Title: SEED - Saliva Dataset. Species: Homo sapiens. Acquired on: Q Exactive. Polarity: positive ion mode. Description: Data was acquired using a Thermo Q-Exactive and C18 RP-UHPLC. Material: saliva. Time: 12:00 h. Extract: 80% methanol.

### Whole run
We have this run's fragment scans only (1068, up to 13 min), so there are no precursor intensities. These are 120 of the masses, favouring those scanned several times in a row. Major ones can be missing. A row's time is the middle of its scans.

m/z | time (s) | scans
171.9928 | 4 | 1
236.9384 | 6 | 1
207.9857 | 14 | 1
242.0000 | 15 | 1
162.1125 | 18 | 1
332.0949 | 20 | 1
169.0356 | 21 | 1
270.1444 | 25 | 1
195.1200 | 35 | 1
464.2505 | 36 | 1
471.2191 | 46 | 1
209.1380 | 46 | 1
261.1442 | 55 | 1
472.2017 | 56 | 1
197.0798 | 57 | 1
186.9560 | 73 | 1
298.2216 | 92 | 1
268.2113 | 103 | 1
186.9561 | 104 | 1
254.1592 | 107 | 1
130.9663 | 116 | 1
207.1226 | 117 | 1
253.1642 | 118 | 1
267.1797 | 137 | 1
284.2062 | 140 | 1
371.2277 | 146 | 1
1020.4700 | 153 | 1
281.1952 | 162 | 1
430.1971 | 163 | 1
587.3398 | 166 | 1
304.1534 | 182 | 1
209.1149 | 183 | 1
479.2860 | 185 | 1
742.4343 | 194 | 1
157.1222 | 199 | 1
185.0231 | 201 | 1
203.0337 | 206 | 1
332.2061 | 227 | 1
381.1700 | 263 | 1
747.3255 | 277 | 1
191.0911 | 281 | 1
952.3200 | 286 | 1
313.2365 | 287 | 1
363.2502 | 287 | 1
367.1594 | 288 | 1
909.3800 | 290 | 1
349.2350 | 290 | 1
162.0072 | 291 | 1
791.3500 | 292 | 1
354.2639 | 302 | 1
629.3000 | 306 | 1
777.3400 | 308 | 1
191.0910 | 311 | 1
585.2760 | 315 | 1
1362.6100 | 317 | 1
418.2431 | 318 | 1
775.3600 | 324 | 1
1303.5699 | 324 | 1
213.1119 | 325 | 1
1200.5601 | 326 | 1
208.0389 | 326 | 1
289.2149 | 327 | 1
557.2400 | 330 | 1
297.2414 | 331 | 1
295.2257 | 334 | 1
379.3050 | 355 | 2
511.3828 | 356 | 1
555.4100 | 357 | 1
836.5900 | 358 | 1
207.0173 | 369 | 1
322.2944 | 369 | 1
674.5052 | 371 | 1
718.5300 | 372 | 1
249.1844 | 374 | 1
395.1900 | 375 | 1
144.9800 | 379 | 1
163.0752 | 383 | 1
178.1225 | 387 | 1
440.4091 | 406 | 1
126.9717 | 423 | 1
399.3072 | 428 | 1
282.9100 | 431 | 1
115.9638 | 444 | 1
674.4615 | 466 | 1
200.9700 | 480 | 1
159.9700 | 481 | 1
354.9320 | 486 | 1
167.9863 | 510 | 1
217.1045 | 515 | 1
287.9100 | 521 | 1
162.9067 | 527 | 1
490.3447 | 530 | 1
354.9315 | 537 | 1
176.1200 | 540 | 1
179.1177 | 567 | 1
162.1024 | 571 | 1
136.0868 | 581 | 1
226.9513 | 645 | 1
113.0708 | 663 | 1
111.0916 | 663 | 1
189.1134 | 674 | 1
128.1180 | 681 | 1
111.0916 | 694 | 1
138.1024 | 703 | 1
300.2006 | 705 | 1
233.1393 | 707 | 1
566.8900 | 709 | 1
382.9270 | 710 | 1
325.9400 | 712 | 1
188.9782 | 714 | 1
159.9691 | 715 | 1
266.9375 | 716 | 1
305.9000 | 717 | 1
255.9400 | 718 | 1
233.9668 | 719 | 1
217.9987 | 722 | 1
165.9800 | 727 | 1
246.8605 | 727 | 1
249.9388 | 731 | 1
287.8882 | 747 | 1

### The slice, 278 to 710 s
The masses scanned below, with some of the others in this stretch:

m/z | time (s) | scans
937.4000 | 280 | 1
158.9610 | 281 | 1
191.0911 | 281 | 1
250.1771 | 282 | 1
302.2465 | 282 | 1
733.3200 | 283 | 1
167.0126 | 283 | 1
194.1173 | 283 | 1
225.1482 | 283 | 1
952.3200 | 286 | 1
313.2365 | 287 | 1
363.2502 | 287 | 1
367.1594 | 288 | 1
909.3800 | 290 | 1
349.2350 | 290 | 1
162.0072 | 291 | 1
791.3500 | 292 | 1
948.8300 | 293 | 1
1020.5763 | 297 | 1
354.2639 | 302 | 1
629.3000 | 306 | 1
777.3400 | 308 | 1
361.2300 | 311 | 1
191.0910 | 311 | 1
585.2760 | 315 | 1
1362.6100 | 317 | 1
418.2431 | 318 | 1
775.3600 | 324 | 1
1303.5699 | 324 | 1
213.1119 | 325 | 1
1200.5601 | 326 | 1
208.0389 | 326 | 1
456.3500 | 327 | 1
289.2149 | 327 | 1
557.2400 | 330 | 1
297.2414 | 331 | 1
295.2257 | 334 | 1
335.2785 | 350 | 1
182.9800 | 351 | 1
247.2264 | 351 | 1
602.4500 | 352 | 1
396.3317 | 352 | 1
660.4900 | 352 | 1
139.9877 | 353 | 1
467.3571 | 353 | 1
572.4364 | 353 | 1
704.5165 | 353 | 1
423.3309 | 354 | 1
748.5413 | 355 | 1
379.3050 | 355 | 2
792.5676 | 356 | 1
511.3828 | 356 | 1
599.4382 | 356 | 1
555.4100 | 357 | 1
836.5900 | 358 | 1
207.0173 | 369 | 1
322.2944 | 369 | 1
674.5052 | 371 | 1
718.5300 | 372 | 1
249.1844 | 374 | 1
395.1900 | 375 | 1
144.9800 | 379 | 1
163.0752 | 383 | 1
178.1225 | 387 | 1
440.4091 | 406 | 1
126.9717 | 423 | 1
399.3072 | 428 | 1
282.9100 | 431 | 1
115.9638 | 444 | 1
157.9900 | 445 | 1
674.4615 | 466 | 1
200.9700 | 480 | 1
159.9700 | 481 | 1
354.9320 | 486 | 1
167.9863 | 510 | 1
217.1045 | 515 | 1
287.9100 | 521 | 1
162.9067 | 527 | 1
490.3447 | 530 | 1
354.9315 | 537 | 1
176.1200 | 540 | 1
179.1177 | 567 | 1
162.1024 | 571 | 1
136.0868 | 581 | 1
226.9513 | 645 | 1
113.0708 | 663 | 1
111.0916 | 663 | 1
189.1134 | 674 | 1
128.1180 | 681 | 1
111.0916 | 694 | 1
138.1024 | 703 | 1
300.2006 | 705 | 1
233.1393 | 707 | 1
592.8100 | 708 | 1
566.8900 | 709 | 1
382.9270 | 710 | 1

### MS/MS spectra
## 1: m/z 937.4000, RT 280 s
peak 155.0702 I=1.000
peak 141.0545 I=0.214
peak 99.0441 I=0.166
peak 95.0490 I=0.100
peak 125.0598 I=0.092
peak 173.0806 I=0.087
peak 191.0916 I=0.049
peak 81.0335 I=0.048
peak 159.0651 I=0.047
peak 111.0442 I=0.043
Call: By mass alone: 155.0702 C8H11O3+, 141.0545 C7H9O3+, 125.0598 C7H9O2+, 99.0441 C5H7O2+, 95.0490 C6H7O+. Formula: undetermined. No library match.

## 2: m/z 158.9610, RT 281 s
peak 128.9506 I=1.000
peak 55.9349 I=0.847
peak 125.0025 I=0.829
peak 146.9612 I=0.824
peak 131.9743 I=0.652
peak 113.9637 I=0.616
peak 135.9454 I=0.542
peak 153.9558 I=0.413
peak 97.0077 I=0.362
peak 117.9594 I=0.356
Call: Reads as inorganic or metal-containing ion.

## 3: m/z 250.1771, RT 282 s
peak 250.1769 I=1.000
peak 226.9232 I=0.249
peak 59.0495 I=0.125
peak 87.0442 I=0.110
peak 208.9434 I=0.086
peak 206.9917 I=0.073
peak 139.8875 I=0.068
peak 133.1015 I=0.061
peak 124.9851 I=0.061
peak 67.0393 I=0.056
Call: Ion formula C13H25NNaO2+; adduct and structure open. This ion alone may not settle the call.

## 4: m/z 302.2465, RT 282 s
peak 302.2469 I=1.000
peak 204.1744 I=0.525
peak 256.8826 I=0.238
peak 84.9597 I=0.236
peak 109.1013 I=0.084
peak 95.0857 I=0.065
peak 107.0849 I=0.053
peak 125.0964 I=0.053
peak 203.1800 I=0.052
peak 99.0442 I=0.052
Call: Ion formula probably C20H32NO+.
Peak assignments: 302.2469 C20H32NO+ (precursor) | 204.1744 C14H22N+ loss of C6H10O | 203.1800 C15H23+ loss of C5H9NO | 125.0964 C8H13O+ loss of C12H19N | 109.1013 C8H13+ loss of C12H19NO | 107.0849 C8H11+ loss of C12H21NO | 95.0857 C7H11+

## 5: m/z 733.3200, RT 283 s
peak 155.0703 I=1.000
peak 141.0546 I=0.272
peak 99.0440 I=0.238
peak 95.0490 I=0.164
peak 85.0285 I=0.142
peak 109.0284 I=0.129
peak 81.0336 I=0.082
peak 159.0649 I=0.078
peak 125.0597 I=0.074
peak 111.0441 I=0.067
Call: By mass alone: 155.0703 C8H11O3+, 141.0546 C7H9O3+, 125.0597 C7H9O2+, 111.0441 C6H7O2+, 109.0284 C6H5O2+, 99.0440 C5H7O2+, 95.0490 C6H7O+, 85.0285 C4H5O2+, 81.0336 C5H5O+. Formula: undetermined. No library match.

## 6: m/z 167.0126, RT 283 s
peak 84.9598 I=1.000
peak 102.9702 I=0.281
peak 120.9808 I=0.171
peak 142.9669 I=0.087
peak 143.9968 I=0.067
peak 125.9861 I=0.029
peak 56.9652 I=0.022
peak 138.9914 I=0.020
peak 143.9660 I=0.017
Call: Probably not a sample metabolite as such: calcium adduct ion, CaC5H7N2O2+.

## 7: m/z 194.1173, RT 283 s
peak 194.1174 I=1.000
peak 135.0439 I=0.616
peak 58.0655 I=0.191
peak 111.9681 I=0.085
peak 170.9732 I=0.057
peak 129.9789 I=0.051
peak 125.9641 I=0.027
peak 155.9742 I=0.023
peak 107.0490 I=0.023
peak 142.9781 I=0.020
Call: Likely formula C11H16NO2 ([M]+, ion C11H16NO2+). A better scan would help confirm this.
Peak assignments: 194.1174 C11H16NO2+ (precursor) | 135.0439 C8H7O2+ loss of C3H9N | 58.0655 C3H8N+ loss of C8H8O2
Chance of each structure for C11H16NO2 [M]+: (4-carboxyphenyl)methyl-trimethylazanium, C[N+](C)(C)Cc1ccc(C(=O)O)cc1 (42%) | something else (58%)

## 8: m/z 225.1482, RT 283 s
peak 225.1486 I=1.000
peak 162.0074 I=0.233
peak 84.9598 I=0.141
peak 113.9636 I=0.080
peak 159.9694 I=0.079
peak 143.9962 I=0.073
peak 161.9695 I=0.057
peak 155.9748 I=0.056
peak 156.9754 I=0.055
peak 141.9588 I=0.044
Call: Ion formula C13H21O3+; adduct and structure open. A better scan would help confirm this.

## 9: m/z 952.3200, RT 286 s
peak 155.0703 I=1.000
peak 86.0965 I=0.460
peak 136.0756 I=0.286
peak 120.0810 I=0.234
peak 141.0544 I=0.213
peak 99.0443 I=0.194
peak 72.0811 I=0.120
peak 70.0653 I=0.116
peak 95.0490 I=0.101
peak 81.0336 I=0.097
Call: By mass alone: 155.0703 C8H11O3+, 141.0544 C7H9O3+, 136.0756 C8H10NO+, 120.0810 C8H10N+, 99.0443 C5H7O2+, 95.0490 C6H7O+, 86.0965 C5H12N+, 81.0336 C5H5O+, 72.0811 C4H10N+, 70.0653 C4H8N+. Commonly read as 136.0756 (tyrosine immonium), 120.0810 (phenylalanine immonium), 86.0965 (leucine or isoleucine immonium), though other structures fit. Formula: undetermined. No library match.

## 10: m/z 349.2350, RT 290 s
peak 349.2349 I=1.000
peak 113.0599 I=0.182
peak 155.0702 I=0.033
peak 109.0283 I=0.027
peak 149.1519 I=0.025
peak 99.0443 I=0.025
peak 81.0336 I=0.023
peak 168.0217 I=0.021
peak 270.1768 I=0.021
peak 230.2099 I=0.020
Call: Ion formula C19H34NaO4+; adduct and structure open. This ion alone may not settle the call.
Peak assignments: 349.2349 C19H34NaO4+ (precursor) | 155.0702 C8H11O3+ loss of C11H23NaO | 113.0599 C6H9O2+ | 109.0283 C6H5O2+ | 99.0443 C5H7O2+ | 81.0336 C5H5O+

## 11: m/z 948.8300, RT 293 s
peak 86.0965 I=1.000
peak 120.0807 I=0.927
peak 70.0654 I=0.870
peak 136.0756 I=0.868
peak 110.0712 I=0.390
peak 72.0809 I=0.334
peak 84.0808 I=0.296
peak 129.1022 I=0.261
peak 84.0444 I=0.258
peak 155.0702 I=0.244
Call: By mass alone: 155.0702 C8H11O3+, 136.0756 C8H10NO+, 129.1022 C6H13N2O+, 120.0807 C8H10N+, 110.0712 C5H8N3+, 86.0965 C5H12N+, 84.0808 C5H10N+, 84.0444 C4H6NO+, 72.0809 C4H10N+, 70.0654 C4H8N+. Commonly read as 136.0756 (tyrosine immonium), 120.0807 (phenylalanine immonium), 110.0712 (histidine immonium), though other structures fit. Formula: undetermined. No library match.

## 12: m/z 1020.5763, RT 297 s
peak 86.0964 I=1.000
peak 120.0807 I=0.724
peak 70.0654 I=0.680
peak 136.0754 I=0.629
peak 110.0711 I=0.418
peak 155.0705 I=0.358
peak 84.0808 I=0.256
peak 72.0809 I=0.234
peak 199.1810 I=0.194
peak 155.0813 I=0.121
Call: By mass alone: 155.0813 C7H11N2O2+, 155.0705 C8H11O3+, 136.0754 C8H10NO+, 120.0807 C8H10N+, 110.0711 C5H8N3+, 86.0964 C5H12N+, 84.0808 C5H10N+, 72.0809 C4H10N+, 70.0654 C4H8N+. Commonly read as 136.0754 (tyrosine immonium), 120.0807 (phenylalanine immonium), 110.0711 (histidine immonium), though other structures fit. Formula: undetermined. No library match.

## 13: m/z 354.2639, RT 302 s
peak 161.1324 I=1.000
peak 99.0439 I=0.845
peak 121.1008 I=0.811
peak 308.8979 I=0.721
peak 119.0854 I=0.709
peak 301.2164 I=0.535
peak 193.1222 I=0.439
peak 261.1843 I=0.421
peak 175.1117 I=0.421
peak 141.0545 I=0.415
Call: Likely formula C20H32O4 ([M+NH4]+, ion C20H36NO4+).
Peak assignments: 301.2164 C20H29O2+ loss of 2 H2O + NH3 | 261.1843 C17H25O2+ | 193.1222 C12H17O2+ loss of C8H19NO2 | 175.1117 C12H15O+ | 161.1324 C12H17+ loss of C8H19NO4 | 141.0545 C7H9O3+ | 121.1008 C9H13+ | 119.0854 C9H11+ | 99.0439 C5H7O2+

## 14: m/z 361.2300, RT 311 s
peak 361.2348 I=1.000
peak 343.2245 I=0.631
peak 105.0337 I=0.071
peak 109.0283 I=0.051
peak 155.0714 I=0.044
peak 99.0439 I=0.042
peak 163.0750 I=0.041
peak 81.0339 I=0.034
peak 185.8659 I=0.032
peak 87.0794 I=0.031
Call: By mass alone: 109.0283 C6H5O2+, 99.0439 C5H7O2+, 81.0339 C5H5O+. Formula: undetermined. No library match.

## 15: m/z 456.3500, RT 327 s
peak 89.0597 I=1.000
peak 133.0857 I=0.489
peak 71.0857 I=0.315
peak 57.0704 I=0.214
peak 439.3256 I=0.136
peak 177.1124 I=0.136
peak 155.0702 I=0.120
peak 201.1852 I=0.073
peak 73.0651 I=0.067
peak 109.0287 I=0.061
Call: Likely formula C22H46O8 ([M+NH4]+, ion C22H50NO8+).
Peak assignments: 439.3256 C22H47O8+ loss of NH3 | 201.1852 C12H25O2+ | 177.1124 C8H17O4+ | 155.0702 C8H11O3+ | 133.0857 C6H13O3+ | 109.0287 C6H5O2+ | 89.0597 C4H9O2+ | 73.0651 C4H9O+ | 71.0857 C5H11+ | 57.0704 C4H9+
Chance of each structure for C22H46O8 [M+NH4]+: CCCCCCCCOCCOCCOCCOCCOCCOCCOCCO (47%) | CCCCC(CC)COCCOCCOCCOCCOCCOCCOCCO (9%) | something else (44%)

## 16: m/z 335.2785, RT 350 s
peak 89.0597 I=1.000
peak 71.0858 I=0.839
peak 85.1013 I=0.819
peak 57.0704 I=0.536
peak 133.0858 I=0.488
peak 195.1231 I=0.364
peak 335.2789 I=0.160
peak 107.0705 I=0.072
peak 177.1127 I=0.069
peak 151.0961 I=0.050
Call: Tentatively 2-[2-[2-(2-decoxyethoxy)ethoxy]ethoxy]ethanol, CCCCCCCCCCOCCOCCOCCOCCO or a related isomer (C18H38O5, [M+H]+).
Peak assignments: 335.2789 C18H39O5+ (precursor) | 195.1231 C8H19O5+ loss of C10H20 | 151.0961 C6H15O4+ loss of C12H24O | 107.0705 C4H11O3+ | 85.1013 C6H13+ | 71.0858 C5H11+ | 57.0704 C4H9+

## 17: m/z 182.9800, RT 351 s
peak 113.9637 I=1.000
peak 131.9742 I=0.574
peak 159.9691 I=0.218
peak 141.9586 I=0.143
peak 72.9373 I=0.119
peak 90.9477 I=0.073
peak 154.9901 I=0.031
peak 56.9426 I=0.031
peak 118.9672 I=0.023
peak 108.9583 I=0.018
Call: Reads as inorganic or metal-containing ion.

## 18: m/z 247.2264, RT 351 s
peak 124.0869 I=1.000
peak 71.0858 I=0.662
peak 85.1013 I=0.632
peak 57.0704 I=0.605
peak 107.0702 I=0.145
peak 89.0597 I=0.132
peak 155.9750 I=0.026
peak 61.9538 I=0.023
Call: Ion formula C14H31O3+; adduct and structure open. Class: Organooxygen compounds.
Peak assignments: 107.0702 C4H11O3+ loss of C10H20 | 85.1013 C6H13+ loss of C8H18O3 | 71.0858 C5H11+ loss of C9H20O3 | 57.0704 C4H9+ loss of C10H22O3

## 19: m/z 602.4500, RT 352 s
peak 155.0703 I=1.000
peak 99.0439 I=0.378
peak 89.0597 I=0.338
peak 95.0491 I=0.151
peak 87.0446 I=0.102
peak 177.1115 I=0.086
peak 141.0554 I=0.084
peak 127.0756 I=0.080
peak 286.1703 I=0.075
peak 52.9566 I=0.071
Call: By mass alone: 155.0703 C8H11O3+, 127.0756 C7H11O2+, 99.0439 C5H7O2+, 95.0491 C6H7O+, 89.0597 C4H9O2+, 87.0446 C4H7O2+. Commonly read as 89.0597 (polyethylene glycol unit), though other structures fit. Formula: undetermined. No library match.

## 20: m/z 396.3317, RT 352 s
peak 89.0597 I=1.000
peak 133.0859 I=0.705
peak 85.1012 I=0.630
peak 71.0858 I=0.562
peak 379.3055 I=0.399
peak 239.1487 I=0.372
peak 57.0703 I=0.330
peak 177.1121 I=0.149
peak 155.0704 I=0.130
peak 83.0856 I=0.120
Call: Tentatively 2-[2-[2-[2-(2-decoxyethoxy)ethoxy]ethoxy]ethoxy]ethanol, CCCCCCCCCCOCCOCCOCCOCCOCCO or a related isomer (C20H42O6, [M+NH4]+).
Peak assignments: 379.3055 C20H43O6+ loss of NH3 | 239.1487 C10H23O6+ loss of C10H23N | 177.1121 C8H17O4+ | 155.0704 C8H11O3+ | 133.0859 C6H13O3+ | 89.0597 C4H9O2+ | 85.1012 C6H13+ | 83.0856 C6H11+ | 71.0858 C5H11+ | 57.0703 C4H9+

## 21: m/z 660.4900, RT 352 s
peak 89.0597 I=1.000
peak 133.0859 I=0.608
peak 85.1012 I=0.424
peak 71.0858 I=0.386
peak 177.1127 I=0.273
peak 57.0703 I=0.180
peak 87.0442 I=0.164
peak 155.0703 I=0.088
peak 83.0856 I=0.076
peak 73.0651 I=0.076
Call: Tentatively CCCCCCCCCCOCCOCCOCCOCCOCCOCCOCCOCCOCCOCCOCCO or a related isomer (C32H66O12, [M+NH4]+).
Peak assignments: 177.1127 C8H17O4+ | 155.0703 C8H11O3+ | 133.0859 C6H13O3+ | 89.0597 C4H9O2+ | 87.0442 C4H7O2+ | 85.1012 C6H13+ | 83.0856 C6H11+ | 73.0651 C4H9O+ | 71.0858 C5H11+ | 57.0703 C4H9+

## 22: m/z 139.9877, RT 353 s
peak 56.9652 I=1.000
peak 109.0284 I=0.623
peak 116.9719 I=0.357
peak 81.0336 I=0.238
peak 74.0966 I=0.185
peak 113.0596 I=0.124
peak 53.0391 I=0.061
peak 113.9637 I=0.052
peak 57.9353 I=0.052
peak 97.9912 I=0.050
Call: Reads as inorganic or metal-containing ion. A better scan would help confirm this.

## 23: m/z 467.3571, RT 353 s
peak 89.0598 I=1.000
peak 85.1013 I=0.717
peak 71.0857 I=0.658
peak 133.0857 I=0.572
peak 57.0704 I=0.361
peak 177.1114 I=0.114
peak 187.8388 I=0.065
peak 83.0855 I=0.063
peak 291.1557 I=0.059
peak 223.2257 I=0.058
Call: Tentatively CCCCCCCCCCOCCOCCOCCOCCOCCOCCOCCO or a related isomer (C24H50O8, [M+H]+). Class: Organooxygen compounds.
Peak assignments: 177.1114 C8H17O4+ | 133.0857 C6H13O3+ | 89.0598 C4H9O2+ | 85.1013 C6H13+ | 83.0855 C6H11+ | 71.0857 C5H11+ | 57.0704 C4H9+

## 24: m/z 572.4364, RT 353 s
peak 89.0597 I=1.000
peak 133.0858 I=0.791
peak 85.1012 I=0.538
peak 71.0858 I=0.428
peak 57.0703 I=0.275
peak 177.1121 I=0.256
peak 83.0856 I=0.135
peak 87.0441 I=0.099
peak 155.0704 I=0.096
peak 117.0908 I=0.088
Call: Tentatively CCCCCCCCCCOCCOCCOCCOCCOCCOCCOCCOCCOCCO or a related isomer (C28H58O10, [M+NH4]+).
Peak assignments: 177.1121 C8H17O4+ | 155.0704 C8H11O3+ | 133.0858 C6H13O3+ | 117.0908 C6H13O2+ | 89.0597 C4H9O2+ | 87.0441 C4H7O2+ | 85.1012 C6H13+ | 83.0856 C6H11+ | 71.0858 C5H11+ | 57.0703 C4H9+

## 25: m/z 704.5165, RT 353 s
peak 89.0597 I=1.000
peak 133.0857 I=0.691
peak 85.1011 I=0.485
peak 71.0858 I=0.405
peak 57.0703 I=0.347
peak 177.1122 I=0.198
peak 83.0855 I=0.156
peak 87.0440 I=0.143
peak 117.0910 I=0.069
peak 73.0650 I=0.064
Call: Tentatively CCCCCCCCCCOCCOCCOCCOCCOCCOCCOCCOCCOCCOCCOCCOCCO or a related isomer (C34H70O13, [M+NH4]+).
Peak assignments: 177.1122 C8H17O4+ | 133.0857 C6H13O3+ | 117.0910 C6H13O2+ | 89.0597 C4H9O2+ | 87.0440 C4H7O2+ | 85.1011 C6H13+ | 83.0855 C6H11+ | 73.0650 C4H9O+ | 71.0858 C5H11+ | 57.0703 C4H9+

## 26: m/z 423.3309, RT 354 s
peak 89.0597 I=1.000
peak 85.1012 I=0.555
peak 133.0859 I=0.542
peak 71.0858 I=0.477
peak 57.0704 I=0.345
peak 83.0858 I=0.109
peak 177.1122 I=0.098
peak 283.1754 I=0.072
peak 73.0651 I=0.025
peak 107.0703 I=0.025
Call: Tentatively CCCCCCCCCCOCCOCCOCCOCCOCCOCCO or a related isomer (C22H46O7, [M+H]+). Class: Organooxygen compounds.
Peak assignments: 283.1754 C12H27O7+ loss of C10H20 | 177.1122 C8H17O4+ | 133.0859 C6H13O3+ | 89.0597 C4H9O2+ | 85.1012 C6H13+ | 83.0858 C6H11+ | 71.0858 C5H11+ | 57.0704 C4H9+

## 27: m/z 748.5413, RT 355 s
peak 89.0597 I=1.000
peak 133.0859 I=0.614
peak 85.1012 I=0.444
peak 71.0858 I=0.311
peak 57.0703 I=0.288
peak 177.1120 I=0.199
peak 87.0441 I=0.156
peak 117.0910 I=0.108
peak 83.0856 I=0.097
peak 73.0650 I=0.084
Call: Tentatively CCCCCCCCCCOCCOCCOCCOCCOCCOCCOCCOCCOCCOCCOCCOCCOCCO or a related isomer (C36H74O14, [M+NH4]+).
Peak assignments: 177.1120 C8H17O4+ | 133.0859 C6H13O3+ | 117.0910 C6H13O2+ | 89.0597 C4H9O2+ | 87.0441 C4H7O2+ | 85.1012 C6H13+ | 83.0856 C6H11+ | 73.0650 C4H9O+ | 71.0858 C5H11+ | 57.0703 C4H9+

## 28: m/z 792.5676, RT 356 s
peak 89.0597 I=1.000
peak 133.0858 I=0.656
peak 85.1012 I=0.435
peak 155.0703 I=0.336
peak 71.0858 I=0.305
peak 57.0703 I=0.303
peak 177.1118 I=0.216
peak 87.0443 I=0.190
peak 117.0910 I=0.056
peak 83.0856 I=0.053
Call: Tentatively CCCCCCCCCCOCCOCCOCCOCCOCCOCCOCCOCCOCCOCCOCCOCCOCCOCCO or a related isomer (C38H78O15, [M+NH4]+).
Peak assignments: 177.1118 C8H17O4+ | 155.0703 C8H11O3+ | 133.0858 C6H13O3+ | 117.0910 C6H13O2+ | 89.0597 C4H9O2+ | 87.0443 C4H7O2+ | 85.1012 C6H13+ | 83.0856 C6H11+ | 71.0858 C5H11+ | 57.0703 C4H9+

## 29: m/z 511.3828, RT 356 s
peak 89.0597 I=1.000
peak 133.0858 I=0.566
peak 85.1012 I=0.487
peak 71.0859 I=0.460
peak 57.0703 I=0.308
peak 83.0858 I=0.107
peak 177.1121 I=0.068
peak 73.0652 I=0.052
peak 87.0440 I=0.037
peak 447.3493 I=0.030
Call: Tentatively CCCCCCCCCCOCCOCCOCCOCCOCCOCCOCCOCCO or a related isomer (C26H54O9, [M+H]+).
Peak assignments: 177.1121 C8H17O4+ | 133.0858 C6H13O3+ | 89.0597 C4H9O2+ | 85.1012 C6H13+ | 83.0858 C6H11+ | 73.0652 C4H9O+ | 71.0859 C5H11+ | 57.0703 C4H9+

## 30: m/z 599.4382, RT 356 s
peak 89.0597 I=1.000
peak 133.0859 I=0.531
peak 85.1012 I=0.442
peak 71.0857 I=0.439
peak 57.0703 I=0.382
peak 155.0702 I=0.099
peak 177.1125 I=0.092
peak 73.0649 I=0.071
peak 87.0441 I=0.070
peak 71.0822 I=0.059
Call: Ion formula probably C30H63O11+. A better scan would help confirm this.
Peak assignments: 177.1125 C8H17O4+ | 155.0702 C8H11O3+ | 133.0859 C6H13O3+ | 89.0597 C4H9O2+ | 87.0441 C4H7O2+ | 85.1012 C6H13+ | 73.0649 C4H9O+ | 71.0857 C5H11+ | 57.0703 C4H9+
Chance of each structure for C30H62O11 [M+H]+: CCCCCCCCCCOCCOCCOCCOCCOCCOCCOCCOCCOCCOCCO (32%) | something else (68%)

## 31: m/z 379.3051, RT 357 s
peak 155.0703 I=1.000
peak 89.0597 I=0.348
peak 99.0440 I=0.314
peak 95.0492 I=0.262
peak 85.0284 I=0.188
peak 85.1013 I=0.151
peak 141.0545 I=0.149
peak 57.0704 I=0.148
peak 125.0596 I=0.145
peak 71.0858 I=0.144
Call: Elutes with scan 20, and together they fit one molecule, C20H42O6, as [M+NH4]+ there and [M+H]+ here. Tentatively 2-[2-[2-[2-(2-decoxyethoxy)ethoxy]ethoxy]ethoxy]ethanol, CCCCCCCCCCOCCOCCOCCOCCOCCO or a related isomer (C20H42O6, [M+H]+). A better scan would help confirm this.
Peak assignments: 155.0703 C8H11O3+ | 141.0545 C7H9O3+ | 125.0596 C7H9O2+ | 99.0440 C5H7O2+ | 95.0492 C6H7O+ | 89.0597 C4H9O2+ | 85.1013 C6H13+ | 85.0284 C4H5O2+ | 71.0858 C5H11+ | 57.0704 C4H9+

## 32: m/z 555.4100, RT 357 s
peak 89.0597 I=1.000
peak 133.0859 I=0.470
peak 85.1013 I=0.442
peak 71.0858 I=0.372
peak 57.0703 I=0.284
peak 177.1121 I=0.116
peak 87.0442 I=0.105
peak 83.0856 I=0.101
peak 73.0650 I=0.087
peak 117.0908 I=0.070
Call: Appears at about the same time as scan 24, and the two masses fit one molecule, C28H58O10, as [M+NH4]+ there and [M+H]+ here. Tentatively CCCCCCCCCCOCCOCCOCCOCCOCCOCCOCCOCCOCCO or a related isomer (C28H58O10, [M+H]+).
Peak assignments: 177.1121 C8H17O4+ | 133.0859 C6H13O3+ | 117.0908 C6H13O2+ | 89.0597 C4H9O2+ | 87.0442 C4H7O2+ | 85.1013 C6H13+ | 83.0856 C6H11+ | 73.0650 C4H9O+ | 71.0858 C5H11+ | 57.0703 C4H9+

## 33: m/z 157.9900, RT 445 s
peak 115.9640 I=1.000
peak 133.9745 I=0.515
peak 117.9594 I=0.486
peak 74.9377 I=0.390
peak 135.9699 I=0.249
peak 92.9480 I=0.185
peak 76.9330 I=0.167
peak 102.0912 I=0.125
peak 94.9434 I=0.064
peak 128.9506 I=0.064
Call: Reads as inorganic or metal-containing ion.

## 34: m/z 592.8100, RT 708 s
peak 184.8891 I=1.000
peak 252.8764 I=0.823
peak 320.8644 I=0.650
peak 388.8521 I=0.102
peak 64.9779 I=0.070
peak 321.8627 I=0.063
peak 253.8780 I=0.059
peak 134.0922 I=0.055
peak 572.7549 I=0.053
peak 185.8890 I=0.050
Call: Reads as inorganic or metal-containing ion.

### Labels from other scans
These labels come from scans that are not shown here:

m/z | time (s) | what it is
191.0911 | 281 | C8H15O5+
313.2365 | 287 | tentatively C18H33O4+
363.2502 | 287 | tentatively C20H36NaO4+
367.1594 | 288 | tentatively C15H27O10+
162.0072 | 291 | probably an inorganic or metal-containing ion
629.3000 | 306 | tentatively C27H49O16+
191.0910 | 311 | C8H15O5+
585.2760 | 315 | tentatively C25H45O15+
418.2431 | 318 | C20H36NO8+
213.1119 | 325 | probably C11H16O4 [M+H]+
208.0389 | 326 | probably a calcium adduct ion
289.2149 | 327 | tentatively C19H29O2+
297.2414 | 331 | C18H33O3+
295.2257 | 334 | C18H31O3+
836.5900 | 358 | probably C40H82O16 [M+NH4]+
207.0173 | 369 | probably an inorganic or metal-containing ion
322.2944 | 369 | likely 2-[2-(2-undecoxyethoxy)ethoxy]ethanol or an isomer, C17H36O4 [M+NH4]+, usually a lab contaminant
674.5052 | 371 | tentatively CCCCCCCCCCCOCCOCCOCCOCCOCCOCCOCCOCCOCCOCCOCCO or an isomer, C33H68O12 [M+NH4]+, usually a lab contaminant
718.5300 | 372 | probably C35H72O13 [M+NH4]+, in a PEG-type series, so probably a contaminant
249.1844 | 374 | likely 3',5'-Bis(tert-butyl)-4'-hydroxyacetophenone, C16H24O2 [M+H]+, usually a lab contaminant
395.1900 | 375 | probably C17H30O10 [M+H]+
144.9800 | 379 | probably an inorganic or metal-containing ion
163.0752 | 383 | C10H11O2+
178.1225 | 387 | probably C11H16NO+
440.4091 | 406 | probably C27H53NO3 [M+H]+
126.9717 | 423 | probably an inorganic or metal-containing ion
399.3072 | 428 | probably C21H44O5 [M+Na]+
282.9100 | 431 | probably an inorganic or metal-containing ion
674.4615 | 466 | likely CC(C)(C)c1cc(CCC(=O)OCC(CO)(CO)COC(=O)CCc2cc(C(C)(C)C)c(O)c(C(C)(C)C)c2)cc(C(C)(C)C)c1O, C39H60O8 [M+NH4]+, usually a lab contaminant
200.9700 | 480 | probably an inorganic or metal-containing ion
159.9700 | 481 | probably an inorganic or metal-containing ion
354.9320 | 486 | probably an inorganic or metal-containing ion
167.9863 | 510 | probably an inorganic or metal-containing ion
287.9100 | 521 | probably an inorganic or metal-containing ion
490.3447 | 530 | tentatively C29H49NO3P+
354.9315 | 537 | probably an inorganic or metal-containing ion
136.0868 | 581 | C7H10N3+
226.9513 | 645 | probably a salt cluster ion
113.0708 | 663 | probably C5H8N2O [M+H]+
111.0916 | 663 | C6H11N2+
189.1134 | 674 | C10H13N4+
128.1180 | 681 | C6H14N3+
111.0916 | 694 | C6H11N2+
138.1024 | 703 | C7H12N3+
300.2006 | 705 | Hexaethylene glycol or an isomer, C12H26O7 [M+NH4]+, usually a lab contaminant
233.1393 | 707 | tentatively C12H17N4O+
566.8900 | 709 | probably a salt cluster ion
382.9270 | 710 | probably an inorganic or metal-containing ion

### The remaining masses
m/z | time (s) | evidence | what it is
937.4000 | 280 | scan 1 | unknown
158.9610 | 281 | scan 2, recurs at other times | probably an inorganic or metal-containing ion (perhaps background, or a peak's tail)
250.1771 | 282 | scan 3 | probably C13H25NNaO2+
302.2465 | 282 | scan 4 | tentatively C20H32NO+
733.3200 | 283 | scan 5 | unknown
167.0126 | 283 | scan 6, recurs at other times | probably a calcium adduct ion (perhaps background, or a peak's tail)
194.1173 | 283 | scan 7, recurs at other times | probably C11H16NO2 [M]+ (perhaps background, or a peak's tail)
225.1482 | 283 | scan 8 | probably C13H21O3+
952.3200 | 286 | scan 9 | unknown
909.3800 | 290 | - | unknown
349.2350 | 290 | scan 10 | probably C19H34NaO4+
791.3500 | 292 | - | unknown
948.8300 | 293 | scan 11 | unknown
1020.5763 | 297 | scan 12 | unknown
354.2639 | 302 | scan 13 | probably C20H32O4 [M+NH4]+
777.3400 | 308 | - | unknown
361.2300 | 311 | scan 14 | unknown
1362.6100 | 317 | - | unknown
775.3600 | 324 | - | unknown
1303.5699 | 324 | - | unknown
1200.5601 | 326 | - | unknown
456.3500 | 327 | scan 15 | probably C22H46O8 [M+NH4]+
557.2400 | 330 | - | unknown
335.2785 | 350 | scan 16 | tentatively 2-[2-[2-(2-decoxyethoxy)ethoxy]ethoxy]ethanol or an isomer, C18H38O5 [M+H]+, usually a lab contaminant
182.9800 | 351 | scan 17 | probably an inorganic or metal-containing ion
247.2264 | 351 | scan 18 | C14H31O3+
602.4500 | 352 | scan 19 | unknown
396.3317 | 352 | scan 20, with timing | probably [M+NH4]+ of the molecule that gives 379.3050 (C20H42O6), usually a lab contaminant
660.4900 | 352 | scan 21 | tentatively CCCCCCCCCCOCCOCCOCCOCCOCCOCCOCCOCCOCCOCCOCCO or an isomer, C32H66O12 [M+NH4]+, usually a lab contaminant
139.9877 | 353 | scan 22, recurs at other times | probably an inorganic or metal-containing ion (perhaps background, or a peak's tail)
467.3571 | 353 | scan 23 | tentatively CCCCCCCCCCOCCOCCOCCOCCOCCOCCOCCO or an isomer, C24H50O8 [M+H]+, usually a lab contaminant
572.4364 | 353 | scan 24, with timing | probably [M+NH4]+ of the molecule that gives 555.4100 (tentatively CCCCCCCCCCOCCOCCOCCOCCOCCOCCOCCOCCOCCO or an isomer), usually a lab contaminant
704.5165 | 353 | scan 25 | tentatively CCCCCCCCCCOCCOCCOCCOCCOCCOCCOCCOCCOCCOCCOCCOCCO or an isomer, C34H70O13 [M+NH4]+, usually a lab contaminant
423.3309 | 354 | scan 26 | tentatively CCCCCCCCCCOCCOCCOCCOCCOCCOCCO or an isomer, C22H46O7 [M+H]+, usually a lab contaminant
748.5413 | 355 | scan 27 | tentatively CCCCCCCCCCOCCOCCOCCOCCOCCOCCOCCOCCOCCOCCOCCOCCOCCO or an isomer, C36H74O14 [M+NH4]+, usually a lab contaminant
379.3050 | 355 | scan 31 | tentatively 2-[2-[2-[2-(2-decoxyethoxy)ethoxy]ethoxy]ethoxy]ethanol or an isomer, C20H42O6 [M+H]+, usually a lab contaminant
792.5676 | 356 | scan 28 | tentatively CCCCCCCCCCOCCOCCOCCOCCOCCOCCOCCOCCOCCOCCOCCOCCOCCOCCO or an isomer, C38H78O15 [M+NH4]+, usually a lab contaminant
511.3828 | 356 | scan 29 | tentatively CCCCCCCCCCOCCOCCOCCOCCOCCOCCOCCOCCO or an isomer, C26H54O9 [M+H]+, usually a lab contaminant
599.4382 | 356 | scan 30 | tentatively C30H63O11+, in a PEG-type series, so probably a contaminant
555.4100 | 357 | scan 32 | tentatively CCCCCCCCCCOCCOCCOCCOCCOCCOCCOCCOCCOCCO or an isomer, C28H58O10 [M+H]+, usually a lab contaminant
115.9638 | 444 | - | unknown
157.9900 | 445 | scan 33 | probably an inorganic or metal-containing ion
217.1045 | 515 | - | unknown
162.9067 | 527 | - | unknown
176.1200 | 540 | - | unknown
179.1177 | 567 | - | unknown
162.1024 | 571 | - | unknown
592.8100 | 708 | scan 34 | probably an inorganic or metal-containing ion

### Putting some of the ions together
- At 355 s, 2 masses probably come from one molecule, tentatively 2-[2-[2-[2-(2-decoxyethoxy)ethoxy]ethoxy]ethoxy]ethanol or an isomer (C20H42O6), usually a lab contaminant: 379.3050 [M+H]+ and 396.3317 [M+NH4]+.
- At 357 s, 2 masses probably come from one molecule, tentatively CCCCCCCCCCOCCOCCOCCOCCOCCOCCOCCOCCOCCO or an isomer (C28H58O10), usually a lab contaminant: 555.4100 [M+H]+ and 572.4364 [M+NH4]+.